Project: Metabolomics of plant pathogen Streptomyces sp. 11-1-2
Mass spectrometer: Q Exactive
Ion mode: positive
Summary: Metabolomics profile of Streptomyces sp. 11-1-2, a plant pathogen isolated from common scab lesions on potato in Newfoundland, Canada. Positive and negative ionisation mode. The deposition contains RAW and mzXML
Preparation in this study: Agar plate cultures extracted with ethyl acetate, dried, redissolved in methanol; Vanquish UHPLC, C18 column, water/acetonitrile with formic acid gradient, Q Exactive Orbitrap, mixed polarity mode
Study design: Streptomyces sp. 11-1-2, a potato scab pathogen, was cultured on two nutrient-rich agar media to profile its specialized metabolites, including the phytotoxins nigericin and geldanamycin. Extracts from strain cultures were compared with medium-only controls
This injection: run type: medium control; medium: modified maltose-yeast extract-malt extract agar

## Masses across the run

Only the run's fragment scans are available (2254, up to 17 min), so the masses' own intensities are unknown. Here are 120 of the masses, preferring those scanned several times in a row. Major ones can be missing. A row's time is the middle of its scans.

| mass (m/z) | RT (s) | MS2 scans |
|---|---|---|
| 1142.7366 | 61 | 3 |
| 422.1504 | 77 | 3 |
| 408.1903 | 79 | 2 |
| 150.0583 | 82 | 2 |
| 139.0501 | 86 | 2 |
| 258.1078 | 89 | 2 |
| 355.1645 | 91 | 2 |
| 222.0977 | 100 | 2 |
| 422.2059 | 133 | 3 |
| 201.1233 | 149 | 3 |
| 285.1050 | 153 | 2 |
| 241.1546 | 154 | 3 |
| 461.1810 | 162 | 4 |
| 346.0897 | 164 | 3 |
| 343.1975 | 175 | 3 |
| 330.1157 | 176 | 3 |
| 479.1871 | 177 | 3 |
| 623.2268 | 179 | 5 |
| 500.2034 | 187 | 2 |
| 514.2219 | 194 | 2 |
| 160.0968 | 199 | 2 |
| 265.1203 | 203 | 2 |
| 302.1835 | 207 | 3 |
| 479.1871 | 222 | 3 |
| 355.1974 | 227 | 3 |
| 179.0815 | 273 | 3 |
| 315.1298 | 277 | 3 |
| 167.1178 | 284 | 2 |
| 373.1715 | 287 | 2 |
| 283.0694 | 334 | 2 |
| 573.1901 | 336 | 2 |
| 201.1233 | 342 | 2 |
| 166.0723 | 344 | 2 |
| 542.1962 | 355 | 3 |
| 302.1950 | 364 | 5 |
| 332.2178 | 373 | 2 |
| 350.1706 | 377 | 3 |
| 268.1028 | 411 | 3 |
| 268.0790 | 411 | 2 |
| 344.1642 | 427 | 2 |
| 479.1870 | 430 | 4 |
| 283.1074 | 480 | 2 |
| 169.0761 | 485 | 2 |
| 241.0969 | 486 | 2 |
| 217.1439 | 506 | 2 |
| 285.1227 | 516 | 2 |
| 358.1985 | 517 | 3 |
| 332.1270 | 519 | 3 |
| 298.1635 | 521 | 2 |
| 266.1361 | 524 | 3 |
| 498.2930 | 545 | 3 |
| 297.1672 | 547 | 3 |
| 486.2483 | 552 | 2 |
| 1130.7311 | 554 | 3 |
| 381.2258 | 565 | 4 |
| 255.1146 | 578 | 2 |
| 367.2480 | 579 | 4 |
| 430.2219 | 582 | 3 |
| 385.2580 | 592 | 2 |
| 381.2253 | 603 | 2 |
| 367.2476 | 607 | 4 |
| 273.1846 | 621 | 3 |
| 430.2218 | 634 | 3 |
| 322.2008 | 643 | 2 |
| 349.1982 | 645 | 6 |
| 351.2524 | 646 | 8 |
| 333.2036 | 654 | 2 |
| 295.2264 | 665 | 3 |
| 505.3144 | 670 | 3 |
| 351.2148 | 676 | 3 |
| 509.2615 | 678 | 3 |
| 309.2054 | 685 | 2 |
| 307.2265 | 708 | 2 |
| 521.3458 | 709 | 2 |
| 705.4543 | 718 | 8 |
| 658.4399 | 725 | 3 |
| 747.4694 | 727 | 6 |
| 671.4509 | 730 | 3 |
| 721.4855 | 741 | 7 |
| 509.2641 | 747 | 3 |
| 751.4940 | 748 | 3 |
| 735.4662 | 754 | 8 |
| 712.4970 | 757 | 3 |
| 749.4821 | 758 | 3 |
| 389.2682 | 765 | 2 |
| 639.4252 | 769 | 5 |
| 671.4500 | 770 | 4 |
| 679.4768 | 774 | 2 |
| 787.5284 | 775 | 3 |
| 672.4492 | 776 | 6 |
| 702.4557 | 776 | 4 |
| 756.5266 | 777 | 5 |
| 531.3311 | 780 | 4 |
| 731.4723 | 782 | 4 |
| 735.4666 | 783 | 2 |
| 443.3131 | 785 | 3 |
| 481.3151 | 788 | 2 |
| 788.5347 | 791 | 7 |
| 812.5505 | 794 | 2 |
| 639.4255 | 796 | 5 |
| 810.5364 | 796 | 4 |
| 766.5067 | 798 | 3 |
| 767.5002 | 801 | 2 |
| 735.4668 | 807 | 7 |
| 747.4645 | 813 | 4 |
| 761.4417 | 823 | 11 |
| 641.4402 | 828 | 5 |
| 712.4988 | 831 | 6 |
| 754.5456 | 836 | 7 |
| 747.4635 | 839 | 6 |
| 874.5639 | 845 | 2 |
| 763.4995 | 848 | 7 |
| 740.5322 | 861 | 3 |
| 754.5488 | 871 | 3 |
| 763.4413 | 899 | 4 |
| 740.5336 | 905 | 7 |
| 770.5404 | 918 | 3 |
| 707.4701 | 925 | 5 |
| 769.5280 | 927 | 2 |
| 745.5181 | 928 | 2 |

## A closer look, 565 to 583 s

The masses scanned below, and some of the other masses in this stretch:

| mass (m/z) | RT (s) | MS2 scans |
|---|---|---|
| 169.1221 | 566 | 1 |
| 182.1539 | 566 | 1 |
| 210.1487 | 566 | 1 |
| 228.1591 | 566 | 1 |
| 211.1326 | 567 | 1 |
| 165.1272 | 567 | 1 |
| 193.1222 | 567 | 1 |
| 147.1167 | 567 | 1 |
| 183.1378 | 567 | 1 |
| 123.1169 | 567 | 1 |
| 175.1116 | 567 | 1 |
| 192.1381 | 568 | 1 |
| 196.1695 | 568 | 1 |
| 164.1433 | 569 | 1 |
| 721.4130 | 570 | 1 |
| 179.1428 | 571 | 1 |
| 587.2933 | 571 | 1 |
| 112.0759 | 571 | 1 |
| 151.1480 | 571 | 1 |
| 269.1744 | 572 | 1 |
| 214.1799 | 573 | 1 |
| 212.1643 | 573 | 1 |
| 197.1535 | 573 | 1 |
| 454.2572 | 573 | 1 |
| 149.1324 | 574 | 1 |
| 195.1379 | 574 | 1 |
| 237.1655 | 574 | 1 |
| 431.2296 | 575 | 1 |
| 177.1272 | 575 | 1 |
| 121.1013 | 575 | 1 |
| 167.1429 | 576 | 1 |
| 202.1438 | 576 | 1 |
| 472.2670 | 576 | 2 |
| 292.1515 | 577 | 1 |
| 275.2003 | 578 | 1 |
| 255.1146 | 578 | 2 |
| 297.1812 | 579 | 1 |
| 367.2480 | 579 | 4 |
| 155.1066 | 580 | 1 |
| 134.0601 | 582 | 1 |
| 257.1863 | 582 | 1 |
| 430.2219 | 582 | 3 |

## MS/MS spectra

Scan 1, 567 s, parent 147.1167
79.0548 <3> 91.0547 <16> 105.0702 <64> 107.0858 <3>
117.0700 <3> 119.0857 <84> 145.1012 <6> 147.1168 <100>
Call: The ion is C11H15+. Estimated probability 1.00.

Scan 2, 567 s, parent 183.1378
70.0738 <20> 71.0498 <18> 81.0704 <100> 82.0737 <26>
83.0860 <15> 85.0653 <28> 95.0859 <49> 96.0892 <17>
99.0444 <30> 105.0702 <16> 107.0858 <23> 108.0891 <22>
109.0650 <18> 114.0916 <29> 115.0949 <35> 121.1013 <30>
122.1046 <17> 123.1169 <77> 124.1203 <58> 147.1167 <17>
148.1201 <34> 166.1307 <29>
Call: Likely formula C11H18O2 ([M+H]+, ion C11H19O2+). Estimated probability 0.77.

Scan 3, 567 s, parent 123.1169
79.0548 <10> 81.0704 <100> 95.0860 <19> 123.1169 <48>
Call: The ion is C9H15+. Estimated probability 1.00.

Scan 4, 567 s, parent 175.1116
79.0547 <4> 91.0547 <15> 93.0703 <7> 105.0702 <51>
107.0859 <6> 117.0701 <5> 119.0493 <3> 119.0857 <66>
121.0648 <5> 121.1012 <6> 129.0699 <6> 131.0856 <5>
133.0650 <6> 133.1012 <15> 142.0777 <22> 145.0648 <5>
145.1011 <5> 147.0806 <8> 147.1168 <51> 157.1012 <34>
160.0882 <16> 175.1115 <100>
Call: The ion is C12H15O+. Estimated probability 1.00.

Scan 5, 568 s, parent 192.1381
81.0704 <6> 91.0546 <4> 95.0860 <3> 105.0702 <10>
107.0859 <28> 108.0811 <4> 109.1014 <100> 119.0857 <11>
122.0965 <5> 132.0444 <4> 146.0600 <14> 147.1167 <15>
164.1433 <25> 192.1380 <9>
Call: Likely formula C12H17NO ([M+H]+, ion C12H18NO+). Estimated probability 0.77.

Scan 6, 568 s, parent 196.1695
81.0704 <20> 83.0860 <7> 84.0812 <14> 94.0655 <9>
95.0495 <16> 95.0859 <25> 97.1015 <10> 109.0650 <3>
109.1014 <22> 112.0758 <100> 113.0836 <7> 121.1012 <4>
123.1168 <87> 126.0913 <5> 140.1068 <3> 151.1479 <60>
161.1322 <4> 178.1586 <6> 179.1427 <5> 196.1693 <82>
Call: The ion is C12H22NO+. Estimated probability 1.00.

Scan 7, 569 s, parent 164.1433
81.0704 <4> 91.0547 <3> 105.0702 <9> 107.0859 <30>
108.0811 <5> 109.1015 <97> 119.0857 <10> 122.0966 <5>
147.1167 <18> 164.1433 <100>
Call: The ion is C11H18N+. Estimated probability 0.99.

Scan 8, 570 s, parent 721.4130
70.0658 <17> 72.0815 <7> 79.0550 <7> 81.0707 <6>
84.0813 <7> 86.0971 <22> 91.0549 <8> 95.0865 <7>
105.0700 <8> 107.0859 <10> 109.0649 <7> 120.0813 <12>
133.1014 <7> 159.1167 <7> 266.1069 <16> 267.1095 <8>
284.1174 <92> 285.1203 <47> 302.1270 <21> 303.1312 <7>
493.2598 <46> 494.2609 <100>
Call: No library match. Formula: undetermined. Fragments with one fitting formula: 120.0813 C8H10N+, 109.0649 C7H9O+, 107.0859 C8H11+, 105.0700 C8H9+, 84.0813 C5H10N+.

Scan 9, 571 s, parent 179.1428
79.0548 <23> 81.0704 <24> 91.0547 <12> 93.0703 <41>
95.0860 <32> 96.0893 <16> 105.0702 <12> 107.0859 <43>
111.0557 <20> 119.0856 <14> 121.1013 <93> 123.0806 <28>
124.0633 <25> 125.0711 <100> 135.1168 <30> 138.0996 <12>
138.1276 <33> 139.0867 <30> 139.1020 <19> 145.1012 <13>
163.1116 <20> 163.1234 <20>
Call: Likely formula C12H18O ([M+H]+, ion C12H19O+). Estimated probability 0.77.

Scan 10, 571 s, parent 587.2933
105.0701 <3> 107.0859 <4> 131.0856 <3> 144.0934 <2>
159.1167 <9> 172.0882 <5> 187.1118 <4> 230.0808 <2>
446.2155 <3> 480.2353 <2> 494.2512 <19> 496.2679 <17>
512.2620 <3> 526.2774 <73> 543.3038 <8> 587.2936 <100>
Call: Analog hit: Geldanamycin | COc1c(O)cc2c(O)c1C=C(C)CC(OC)C(O)C(C)C=C(C)C(OC(N)=O)C(OC)C=CC=C(C)C(=O)N2 | [M+Na]+ | delta +4.0313 | +H4. Ion C29H44N2NaO9+, neutral C29H44N2O9. Probably four more hydrogens; the site is not known. The link is tentative.

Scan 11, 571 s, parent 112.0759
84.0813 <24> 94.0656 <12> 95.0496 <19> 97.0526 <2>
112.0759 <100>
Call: Likely formula C6H9NO ([M+H]+, ion C6H10NO+). Estimated probability 0.90.

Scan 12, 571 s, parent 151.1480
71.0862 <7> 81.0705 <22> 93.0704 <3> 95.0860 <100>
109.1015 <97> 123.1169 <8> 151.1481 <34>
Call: The ion is C11H19+. Estimated probability 1.00.

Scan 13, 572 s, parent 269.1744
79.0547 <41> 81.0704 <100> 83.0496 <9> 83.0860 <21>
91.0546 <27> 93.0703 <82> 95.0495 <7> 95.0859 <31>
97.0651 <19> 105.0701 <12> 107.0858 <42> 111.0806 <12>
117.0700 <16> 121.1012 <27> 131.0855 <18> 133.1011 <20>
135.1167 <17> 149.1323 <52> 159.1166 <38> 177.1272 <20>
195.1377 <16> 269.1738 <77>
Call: The ion is C15H25O4+. Estimated probability 1.00.

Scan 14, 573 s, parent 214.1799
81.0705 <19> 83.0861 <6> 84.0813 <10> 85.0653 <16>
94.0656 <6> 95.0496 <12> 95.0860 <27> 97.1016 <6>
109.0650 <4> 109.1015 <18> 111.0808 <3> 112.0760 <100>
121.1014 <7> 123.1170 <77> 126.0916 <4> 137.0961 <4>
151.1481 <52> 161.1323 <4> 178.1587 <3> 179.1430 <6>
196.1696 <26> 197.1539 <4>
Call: The ion is C12H24NO2+. Estimated probability 0.98.

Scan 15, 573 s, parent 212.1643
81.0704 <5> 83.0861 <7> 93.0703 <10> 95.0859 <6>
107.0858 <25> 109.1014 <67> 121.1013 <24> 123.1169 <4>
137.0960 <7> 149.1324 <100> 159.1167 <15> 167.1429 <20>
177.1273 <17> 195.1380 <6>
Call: The ion is C12H22NO2+. Estimated probability 1.00.

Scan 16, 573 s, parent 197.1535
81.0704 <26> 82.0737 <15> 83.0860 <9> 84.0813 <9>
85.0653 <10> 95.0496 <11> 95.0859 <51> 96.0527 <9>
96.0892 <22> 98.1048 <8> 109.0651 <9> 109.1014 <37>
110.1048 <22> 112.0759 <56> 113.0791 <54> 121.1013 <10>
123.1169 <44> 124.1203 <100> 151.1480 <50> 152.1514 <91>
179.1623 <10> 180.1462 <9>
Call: The ion is C12H21O2+. Much of the strong signal is not assigned to this ion.

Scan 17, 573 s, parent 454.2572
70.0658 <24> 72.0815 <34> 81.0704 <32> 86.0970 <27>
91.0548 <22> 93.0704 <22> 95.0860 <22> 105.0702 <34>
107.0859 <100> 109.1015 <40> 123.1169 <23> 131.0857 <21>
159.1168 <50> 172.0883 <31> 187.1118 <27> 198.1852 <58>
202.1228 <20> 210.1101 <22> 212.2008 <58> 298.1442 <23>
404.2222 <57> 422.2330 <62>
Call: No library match. Formula candidates: C27H36NO5+ 0.17. Fragments with one fitting formula: 159.1168 C12H15+, 109.1015 C8H13+, 107.0859 C8H11+, 105.0702 C8H9+, 81.0704 C6H9+.

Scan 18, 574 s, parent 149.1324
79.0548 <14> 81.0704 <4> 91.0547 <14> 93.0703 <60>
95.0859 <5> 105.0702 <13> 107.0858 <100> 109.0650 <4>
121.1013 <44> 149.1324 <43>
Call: The ion is C11H17+. Estimated probability 1.00.

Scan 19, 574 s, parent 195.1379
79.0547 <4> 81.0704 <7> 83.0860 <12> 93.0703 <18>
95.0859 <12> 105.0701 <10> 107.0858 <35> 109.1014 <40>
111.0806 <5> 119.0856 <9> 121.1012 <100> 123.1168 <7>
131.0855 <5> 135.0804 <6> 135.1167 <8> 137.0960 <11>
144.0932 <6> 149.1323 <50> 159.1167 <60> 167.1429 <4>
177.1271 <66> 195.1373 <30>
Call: The ion is C12H19O2+. Estimated probability 1.00.

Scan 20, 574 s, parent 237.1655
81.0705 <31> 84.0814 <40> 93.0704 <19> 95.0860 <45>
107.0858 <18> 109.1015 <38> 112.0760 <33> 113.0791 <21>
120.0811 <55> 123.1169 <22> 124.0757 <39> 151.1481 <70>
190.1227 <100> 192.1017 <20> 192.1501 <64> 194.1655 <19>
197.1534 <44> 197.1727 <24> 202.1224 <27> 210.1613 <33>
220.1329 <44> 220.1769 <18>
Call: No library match. Formula: undetermined. Fragments with one fitting formula: 151.1481 C11H19+, 123.1169 C9H15+, 107.0858 C8H11+, 93.0704 C7H9+, 81.0705 C6H9+.

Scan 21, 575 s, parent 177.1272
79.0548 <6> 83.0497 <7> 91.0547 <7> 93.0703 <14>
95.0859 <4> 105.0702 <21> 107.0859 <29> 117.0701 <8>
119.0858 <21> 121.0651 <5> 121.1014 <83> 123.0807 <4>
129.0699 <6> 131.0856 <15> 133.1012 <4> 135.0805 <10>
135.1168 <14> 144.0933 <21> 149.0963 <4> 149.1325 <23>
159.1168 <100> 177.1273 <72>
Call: The ion is C12H17O+. Estimated probability 1.00.

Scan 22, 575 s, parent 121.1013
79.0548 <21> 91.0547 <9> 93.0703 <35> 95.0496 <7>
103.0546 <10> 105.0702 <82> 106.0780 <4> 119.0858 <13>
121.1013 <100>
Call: The ion is C9H13+. Estimated probability 1.00. Class: Benzene and substituted derivatives.

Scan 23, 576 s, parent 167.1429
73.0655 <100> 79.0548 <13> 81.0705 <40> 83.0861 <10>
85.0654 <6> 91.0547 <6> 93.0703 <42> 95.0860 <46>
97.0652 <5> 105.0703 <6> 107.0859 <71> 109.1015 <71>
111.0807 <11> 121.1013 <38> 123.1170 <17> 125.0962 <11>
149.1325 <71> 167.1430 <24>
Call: The ion is C11H19O+. Estimated probability 1.00.

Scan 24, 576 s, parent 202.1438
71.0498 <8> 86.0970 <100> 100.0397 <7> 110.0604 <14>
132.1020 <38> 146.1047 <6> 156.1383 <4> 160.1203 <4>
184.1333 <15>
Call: Likely formula C10H19NO3 ([M+H]+, ion C10H20NO3+). Estimated probability 0.95. Class: Carboxylic acids and derivatives.

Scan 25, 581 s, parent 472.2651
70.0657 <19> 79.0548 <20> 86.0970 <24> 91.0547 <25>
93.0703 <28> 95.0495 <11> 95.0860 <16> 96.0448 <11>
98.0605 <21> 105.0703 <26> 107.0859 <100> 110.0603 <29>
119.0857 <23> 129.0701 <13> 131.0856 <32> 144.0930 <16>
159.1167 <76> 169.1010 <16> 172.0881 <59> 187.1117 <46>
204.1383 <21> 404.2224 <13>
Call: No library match. Formula candidates: C22H38N3O8+ 0.37. Fragments with one fitting formula: 159.1167 C12H15+, 131.0856 C10H11+, 110.0603 C6H8NO+, 107.0859 C8H11+, 93.0703 C7H9+.

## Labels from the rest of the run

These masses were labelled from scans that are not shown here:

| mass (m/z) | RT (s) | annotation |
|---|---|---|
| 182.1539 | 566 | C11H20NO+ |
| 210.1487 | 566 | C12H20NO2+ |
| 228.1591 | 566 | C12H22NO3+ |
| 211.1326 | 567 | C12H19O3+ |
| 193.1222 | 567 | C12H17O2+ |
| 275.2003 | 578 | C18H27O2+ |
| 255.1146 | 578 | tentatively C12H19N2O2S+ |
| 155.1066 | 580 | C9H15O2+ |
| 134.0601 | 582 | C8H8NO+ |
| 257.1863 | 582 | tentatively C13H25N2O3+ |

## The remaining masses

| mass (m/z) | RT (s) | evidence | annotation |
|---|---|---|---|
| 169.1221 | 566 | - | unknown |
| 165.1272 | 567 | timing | probably [M+H-H2O]+ of the molecule that gives 183.1378 (C11H18O2) |
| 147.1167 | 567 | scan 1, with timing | probably [M+H-2H2O]+ of the molecule that gives 183.1378 (C11H18O2) |
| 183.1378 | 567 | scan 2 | probably C11H18O2 [M+H]+ |
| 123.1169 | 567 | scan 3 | C9H15+ |
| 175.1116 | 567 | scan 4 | C12H15O+ |
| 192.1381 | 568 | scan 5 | probably C12H17NO [M+H]+ |
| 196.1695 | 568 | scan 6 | C12H22NO+ |
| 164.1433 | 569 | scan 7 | C11H18N+ |
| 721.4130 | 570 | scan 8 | unknown |
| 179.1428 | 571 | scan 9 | probably C12H18O [M+H]+ |
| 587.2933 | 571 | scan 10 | probably C29H44N2O9 [M+Na]+ |
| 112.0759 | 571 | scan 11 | probably C6H9NO [M+H]+ |
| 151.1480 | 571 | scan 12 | C11H19+ |
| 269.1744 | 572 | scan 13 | C15H25O4+ |
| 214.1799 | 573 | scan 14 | C12H24NO2+ |
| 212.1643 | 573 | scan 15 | C12H22NO2+ |
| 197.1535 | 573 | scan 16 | probably C12H21O2+ (the spectrum may be mixed) |
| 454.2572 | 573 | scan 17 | unknown |
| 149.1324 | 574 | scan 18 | C11H17+ |
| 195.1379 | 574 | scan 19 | C12H19O2+ |
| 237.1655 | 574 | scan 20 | unknown |
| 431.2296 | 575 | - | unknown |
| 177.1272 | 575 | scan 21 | C12H17O+ |
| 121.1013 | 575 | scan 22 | C9H13+ |
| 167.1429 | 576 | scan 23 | C11H19O+ |
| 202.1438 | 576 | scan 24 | probably C10H19NO3 [M+H]+ |
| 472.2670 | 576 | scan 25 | unknown |
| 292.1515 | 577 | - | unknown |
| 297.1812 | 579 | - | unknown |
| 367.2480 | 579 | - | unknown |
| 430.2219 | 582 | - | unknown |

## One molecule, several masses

- At 567 s, 3 masses probably come from one molecule, C11H18O2: 183.1378 [M+H]+, 165.1272 [M+H-H2O]+ and 147.1167 [M+H-2H2O]+.